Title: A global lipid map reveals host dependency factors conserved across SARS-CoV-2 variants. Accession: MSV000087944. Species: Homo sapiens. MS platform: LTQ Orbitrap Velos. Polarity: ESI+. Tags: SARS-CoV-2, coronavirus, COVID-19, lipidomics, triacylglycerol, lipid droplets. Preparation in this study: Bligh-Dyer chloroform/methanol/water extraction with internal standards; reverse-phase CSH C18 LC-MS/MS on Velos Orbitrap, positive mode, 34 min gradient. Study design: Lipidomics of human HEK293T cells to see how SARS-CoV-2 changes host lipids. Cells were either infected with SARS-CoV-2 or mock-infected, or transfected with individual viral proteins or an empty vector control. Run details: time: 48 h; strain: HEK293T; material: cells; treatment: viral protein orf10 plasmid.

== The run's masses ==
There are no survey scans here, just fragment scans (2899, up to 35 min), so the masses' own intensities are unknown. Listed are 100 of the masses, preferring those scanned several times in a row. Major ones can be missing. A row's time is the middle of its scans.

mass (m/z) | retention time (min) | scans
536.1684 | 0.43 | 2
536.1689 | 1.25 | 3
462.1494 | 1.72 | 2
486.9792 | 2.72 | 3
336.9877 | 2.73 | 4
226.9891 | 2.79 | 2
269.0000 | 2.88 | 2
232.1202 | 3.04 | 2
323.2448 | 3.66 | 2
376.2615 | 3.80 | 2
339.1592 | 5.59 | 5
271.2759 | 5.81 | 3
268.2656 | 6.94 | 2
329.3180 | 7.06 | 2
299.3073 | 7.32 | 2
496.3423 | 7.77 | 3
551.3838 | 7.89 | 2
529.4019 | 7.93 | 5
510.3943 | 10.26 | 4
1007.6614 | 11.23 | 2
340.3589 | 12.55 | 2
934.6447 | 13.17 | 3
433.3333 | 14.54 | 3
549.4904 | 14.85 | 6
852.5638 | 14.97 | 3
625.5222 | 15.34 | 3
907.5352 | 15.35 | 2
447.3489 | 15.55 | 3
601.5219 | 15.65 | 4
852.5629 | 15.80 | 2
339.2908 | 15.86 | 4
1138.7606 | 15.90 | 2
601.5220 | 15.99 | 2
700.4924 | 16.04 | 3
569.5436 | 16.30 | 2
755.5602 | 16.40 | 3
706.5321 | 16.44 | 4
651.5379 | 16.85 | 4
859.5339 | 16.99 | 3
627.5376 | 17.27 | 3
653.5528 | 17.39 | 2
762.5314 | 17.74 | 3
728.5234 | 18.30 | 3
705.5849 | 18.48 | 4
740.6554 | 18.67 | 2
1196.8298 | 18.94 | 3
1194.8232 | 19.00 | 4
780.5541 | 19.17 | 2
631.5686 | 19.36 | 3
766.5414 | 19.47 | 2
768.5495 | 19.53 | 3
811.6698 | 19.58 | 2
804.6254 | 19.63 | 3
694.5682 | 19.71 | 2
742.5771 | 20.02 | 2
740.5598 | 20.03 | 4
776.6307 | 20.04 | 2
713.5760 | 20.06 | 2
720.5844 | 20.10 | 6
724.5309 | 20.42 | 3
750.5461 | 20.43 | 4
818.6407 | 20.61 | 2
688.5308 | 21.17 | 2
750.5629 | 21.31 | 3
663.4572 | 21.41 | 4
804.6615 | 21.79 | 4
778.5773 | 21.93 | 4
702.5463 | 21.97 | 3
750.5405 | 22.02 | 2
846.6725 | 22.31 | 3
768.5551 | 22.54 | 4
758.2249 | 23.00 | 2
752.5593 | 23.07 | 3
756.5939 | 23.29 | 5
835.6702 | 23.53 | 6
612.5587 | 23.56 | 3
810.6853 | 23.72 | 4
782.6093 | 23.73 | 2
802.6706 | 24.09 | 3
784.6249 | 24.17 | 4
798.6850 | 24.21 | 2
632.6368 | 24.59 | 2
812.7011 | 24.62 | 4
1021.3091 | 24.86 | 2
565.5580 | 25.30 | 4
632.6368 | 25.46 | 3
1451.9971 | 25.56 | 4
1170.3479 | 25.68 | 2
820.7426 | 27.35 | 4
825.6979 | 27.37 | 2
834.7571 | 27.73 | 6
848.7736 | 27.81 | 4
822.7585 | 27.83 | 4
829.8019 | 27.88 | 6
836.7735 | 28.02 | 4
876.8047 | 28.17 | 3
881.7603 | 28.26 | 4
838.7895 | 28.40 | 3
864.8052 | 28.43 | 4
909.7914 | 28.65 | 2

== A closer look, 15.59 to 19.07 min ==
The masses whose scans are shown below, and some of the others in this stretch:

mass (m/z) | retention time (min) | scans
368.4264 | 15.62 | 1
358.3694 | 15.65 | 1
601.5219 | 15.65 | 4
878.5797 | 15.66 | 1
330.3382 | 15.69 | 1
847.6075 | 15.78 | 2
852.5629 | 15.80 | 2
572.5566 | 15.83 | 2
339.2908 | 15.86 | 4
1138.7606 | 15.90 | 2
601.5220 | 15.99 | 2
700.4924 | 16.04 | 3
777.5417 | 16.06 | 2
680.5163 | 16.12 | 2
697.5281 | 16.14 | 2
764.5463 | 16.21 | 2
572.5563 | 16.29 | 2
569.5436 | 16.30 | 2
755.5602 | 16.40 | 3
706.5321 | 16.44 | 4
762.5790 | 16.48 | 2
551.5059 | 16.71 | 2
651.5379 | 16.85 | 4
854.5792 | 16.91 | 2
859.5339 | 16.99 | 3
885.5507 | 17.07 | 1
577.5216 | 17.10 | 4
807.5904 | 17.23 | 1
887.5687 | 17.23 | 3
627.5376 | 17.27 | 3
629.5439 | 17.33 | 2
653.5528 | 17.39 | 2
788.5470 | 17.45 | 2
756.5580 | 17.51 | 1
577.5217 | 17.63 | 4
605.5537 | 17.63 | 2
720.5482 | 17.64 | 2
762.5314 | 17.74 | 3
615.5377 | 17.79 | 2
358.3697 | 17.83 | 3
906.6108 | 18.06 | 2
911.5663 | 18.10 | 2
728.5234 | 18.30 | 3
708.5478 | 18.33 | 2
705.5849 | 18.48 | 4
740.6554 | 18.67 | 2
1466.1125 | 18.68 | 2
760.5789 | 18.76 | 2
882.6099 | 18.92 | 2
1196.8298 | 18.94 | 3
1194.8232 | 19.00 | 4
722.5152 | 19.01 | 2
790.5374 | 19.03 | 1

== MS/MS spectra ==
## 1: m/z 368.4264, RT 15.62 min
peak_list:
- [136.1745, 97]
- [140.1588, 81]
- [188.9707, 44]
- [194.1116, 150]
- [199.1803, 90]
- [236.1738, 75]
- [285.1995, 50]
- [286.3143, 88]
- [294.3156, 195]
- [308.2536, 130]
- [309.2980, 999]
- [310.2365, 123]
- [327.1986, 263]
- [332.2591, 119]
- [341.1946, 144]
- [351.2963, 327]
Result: Tentative composition C25H54N+. A better scan would help confirm this. Much of the strong signal is not assigned to this ion.

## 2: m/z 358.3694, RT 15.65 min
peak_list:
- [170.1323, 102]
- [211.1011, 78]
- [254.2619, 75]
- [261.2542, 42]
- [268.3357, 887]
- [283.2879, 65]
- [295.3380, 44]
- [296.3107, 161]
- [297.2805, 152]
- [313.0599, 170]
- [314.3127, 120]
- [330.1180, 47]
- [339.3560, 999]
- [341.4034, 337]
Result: Tentative composition C22H48NO2+. Much of the strong signal is not assigned to this ion.

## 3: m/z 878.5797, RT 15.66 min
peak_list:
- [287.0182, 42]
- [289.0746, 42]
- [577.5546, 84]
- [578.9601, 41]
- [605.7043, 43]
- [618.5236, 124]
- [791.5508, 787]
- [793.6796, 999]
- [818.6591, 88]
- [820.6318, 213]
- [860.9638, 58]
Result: Tentative composition C45H85NO13P+. A better scan would help confirm this. Much of the strong signal is not assigned to this ion.

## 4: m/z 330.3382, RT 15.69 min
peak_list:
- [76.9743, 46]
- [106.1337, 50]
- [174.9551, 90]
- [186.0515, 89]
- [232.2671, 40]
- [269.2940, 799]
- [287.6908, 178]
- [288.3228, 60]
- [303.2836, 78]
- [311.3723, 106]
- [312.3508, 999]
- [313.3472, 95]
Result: Tentative composition C20H44NO2+. A better scan would help confirm this. Much of the strong signal is not assigned to this ion.

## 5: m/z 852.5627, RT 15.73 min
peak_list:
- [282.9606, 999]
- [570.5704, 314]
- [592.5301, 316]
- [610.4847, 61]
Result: Tentative composition C43H83NO13P+. A better scan would help confirm this. Much of the strong signal is not assigned to this ion.

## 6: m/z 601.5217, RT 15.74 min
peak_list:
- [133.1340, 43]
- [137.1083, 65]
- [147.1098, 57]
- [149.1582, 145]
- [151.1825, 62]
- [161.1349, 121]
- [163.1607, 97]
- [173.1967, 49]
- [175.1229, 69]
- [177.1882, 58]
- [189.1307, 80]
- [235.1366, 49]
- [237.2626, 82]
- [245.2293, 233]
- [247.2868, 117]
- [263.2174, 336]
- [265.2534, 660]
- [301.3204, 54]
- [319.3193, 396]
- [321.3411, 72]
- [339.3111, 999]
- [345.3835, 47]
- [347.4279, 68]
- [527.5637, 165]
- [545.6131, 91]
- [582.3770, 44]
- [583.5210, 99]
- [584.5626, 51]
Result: Tentative composition C39H69O4+. Much of the strong signal is not assigned to this ion.

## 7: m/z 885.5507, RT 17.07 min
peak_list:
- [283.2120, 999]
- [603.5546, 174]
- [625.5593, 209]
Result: Tentative composition C45H83NaO13P+. A better scan would help confirm this. Much of the strong signal is not assigned to this ion.

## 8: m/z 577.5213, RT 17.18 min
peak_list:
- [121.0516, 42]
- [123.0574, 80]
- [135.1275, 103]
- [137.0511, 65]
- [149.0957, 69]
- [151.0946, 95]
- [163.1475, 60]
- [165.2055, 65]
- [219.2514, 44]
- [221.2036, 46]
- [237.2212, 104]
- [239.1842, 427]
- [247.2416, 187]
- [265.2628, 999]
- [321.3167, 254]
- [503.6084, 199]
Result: Ion formula C37H69O4+; adduct and structure open. A better scan would help confirm this. Much of the strong signal is not assigned to this ion.

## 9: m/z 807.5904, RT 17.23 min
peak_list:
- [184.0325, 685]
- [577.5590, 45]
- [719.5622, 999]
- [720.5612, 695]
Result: Tentatively the lipid PC 34:2;O2 (C42H80NO10P, [M+NH4]+). A better scan would help confirm this.
Assigned peaks: 577.5590 C38H73O3+

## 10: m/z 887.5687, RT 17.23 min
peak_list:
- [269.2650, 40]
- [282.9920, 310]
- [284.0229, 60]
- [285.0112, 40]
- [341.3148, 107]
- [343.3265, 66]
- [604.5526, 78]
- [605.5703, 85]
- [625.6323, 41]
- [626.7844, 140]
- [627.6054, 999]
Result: Tentative composition C47H84O13P+. A better scan would help confirm this.

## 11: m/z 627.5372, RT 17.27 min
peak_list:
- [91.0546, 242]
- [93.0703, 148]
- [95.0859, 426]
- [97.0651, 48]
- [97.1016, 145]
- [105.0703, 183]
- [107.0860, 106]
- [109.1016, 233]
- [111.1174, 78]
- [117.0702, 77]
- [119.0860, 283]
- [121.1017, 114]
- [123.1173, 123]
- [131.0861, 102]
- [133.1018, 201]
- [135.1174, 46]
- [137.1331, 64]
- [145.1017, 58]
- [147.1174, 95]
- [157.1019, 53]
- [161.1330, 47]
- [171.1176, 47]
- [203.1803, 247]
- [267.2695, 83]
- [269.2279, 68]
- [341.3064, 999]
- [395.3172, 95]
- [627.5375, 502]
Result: Tentative composition C41H71O4+.
Assigned peaks: 91.0546 C7H7+; 93.0703 C7H9+; 95.0859 C7H11+; 97.0651 C6H9O+; 97.1016 C7H13+; 105.0703 C8H9+; 107.0860 C8H11+; 109.1016 C8H13+; 111.1174 C8H15+; 117.0702 C9H9+; 119.0860 C9H11+; 121.1017 C9H13+; 123.1173 C9H15+; 131.0861 C10H11+; 133.1018 C10H13+; 135.1174 C10H15+; 137.1331 C10H17+; 145.1017 C11H13+; 147.1174 C11H15+; 157.1019 C12H13+; 161.1330 C12H17+; 171.1176 C13H15+; 203.1803 C15H23+; 267.2695 C18H35O+; 269.2279 C20H29+; 341.3064 C21H41O3+; 395.3172 C24H43O4+; 627.5375 precursor

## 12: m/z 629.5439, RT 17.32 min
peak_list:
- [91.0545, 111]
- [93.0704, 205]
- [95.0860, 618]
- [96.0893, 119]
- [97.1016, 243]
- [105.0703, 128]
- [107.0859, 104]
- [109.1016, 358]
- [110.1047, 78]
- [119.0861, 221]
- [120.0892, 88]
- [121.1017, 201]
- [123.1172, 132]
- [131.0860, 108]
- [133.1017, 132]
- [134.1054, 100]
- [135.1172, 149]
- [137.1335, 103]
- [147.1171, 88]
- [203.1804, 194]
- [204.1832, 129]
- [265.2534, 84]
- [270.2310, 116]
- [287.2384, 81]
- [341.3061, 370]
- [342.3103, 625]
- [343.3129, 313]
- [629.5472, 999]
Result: Tentative composition C41H71O4+. What was isolated is the M+2 isotope of that ion.

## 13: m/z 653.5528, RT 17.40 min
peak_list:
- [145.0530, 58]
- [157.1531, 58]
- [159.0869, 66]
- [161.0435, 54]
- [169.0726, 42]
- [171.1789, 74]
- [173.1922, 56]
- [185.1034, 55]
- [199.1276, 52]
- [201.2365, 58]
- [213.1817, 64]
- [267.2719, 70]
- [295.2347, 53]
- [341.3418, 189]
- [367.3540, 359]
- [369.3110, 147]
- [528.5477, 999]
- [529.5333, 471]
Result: Ion formula C43H73O4+; adduct and structure open. A better scan would help confirm this. Much of the strong signal is not assigned to this ion.

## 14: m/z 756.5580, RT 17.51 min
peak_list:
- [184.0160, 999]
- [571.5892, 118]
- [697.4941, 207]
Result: Likely formula C42H78NO8P ([M+H]+, ion C42H79NO8P+). A better scan would help confirm this.
Assigned peaks: 184.0160 C7H7NO3P+

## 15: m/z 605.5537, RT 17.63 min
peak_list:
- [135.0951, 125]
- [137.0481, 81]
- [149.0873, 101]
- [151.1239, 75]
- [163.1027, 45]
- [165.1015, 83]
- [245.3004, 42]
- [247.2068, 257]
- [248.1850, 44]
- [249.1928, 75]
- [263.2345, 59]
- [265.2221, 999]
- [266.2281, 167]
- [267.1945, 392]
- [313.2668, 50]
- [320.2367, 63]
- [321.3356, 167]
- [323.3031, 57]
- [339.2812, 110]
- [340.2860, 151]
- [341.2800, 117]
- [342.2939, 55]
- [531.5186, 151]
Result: Ion formula C39H73O4+; adduct and structure open. A better scan would help confirm this. Much of the strong signal is not assigned to this ion.

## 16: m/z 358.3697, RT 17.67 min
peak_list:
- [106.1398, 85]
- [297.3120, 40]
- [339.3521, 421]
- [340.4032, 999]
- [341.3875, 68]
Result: Tentative composition C22H48NO2+. A better scan would help confirm this.

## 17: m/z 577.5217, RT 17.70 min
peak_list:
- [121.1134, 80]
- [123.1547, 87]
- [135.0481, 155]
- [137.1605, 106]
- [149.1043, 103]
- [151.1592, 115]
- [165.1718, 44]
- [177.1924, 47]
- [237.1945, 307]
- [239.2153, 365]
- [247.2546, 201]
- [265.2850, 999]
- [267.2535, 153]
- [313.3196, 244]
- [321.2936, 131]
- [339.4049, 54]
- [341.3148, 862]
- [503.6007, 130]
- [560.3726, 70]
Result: Ion formula C37H69O4+; adduct and structure open. A better scan would help confirm this. Much of the strong signal is not assigned to this ion.

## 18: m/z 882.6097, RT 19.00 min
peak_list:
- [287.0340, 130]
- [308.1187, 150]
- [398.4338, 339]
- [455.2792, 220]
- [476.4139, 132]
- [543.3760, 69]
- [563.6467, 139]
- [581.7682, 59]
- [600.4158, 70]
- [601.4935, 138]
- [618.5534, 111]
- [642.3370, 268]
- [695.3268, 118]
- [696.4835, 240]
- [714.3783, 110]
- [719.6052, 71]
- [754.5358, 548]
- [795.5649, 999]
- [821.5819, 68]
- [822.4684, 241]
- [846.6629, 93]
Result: Tentative composition C45H89NO13P+. Another ion of the same compound would help confirm this.

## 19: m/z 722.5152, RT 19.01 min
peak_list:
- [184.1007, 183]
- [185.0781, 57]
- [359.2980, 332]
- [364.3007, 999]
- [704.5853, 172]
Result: Tentative composition C41H73NO7P+. A better scan would help confirm this.
Assigned peaks: 364.3007 C26H38N+

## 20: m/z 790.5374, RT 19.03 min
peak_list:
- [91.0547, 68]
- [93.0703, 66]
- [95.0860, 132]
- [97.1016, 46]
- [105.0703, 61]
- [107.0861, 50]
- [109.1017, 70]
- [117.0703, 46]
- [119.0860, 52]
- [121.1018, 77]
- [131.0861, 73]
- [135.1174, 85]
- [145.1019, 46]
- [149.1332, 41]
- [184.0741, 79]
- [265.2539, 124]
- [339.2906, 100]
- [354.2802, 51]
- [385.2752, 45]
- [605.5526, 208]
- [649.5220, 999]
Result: Low-mass fragments fit 135.1174 C10H15+, 131.0861 C10H11+, 121.1018 C9H13+, 119.0860 C9H11+, 109.1017 C8H13+, 107.0861 C8H11+, 105.0703 C8H9+, 95.0860 C7H11+, 93.0703 C7H9+, 91.0547 C7H7+. No confident formula. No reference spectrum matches.

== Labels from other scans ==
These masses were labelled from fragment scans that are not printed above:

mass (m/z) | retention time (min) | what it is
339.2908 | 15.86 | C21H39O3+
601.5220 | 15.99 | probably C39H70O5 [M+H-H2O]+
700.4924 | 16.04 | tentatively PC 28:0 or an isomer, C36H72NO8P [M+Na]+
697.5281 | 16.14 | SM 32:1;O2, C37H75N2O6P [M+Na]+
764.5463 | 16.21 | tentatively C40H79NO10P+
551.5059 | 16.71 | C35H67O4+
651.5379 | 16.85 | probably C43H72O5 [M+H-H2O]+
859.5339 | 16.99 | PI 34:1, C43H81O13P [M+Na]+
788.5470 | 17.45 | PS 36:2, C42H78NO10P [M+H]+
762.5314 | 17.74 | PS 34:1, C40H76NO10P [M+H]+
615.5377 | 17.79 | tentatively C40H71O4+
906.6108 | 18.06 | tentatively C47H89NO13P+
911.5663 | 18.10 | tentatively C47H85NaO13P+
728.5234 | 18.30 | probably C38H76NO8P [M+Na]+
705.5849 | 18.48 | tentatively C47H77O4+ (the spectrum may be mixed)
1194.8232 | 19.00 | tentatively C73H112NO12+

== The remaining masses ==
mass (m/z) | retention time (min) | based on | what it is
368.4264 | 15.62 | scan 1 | tentatively C25H54N+ (the spectrum may be mixed)
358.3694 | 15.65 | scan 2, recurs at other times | tentatively C22H48NO2+ (the spectrum may be mixed) (perhaps background, or a peak's tail)
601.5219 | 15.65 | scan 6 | tentatively C39H69O4+ (the spectrum may be mixed)
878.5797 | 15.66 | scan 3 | tentatively C45H85NO13P+ (the spectrum may be mixed)
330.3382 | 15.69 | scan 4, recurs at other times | tentatively C20H44NO2+ (the spectrum may be mixed) (perhaps background, or a peak's tail)
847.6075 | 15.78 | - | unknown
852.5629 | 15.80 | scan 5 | tentatively C43H83NO13P+ (the spectrum may be mixed)
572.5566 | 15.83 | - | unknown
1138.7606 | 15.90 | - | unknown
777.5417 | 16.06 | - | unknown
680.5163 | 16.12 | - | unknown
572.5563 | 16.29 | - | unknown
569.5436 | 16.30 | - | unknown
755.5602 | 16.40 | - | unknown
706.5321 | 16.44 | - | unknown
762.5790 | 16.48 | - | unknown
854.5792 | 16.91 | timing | probably [M+NH4]+ of the molecule that gives 859.5339 (PI 34:1)
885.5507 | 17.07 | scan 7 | tentatively C45H83NaO13P+ (the spectrum may be mixed)
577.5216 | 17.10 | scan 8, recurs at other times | probably C37H69O4+ (the spectrum may be mixed) (perhaps background, or a peak's tail)
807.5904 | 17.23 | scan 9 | tentatively PC 34:2;O2, C42H80NO10P [M+NH4]+
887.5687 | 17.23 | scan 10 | tentatively C47H84O13P+
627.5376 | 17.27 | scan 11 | tentatively C41H71O4+
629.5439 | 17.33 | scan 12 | perhaps an isotope peak of C41H71O4+
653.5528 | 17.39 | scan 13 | probably C43H73O4+ (the spectrum may be mixed)
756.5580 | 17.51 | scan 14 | probably C42H78NO8P [M+H]+
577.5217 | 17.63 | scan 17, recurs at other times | probably C37H69O4+ (the spectrum may be mixed) (perhaps background, or a peak's tail)
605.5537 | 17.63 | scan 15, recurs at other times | probably C39H73O4+ (the spectrum may be mixed) (perhaps background, or a peak's tail)
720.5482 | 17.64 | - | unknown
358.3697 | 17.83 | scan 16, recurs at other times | tentatively C22H48NO2+ (perhaps background, or a peak's tail)
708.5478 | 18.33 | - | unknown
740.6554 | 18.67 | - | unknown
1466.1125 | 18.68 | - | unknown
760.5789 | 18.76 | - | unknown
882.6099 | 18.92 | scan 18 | tentatively C45H89NO13P+
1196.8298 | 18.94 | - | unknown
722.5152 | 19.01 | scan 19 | tentatively C41H73NO7P+
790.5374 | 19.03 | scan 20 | unknown

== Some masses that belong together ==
- At 16.99 min, 2 masses probably come from one molecule, PI 34:1 (C43H81O13P): 859.5339 [M+Na]+ and 854.5792 [M+NH4]+.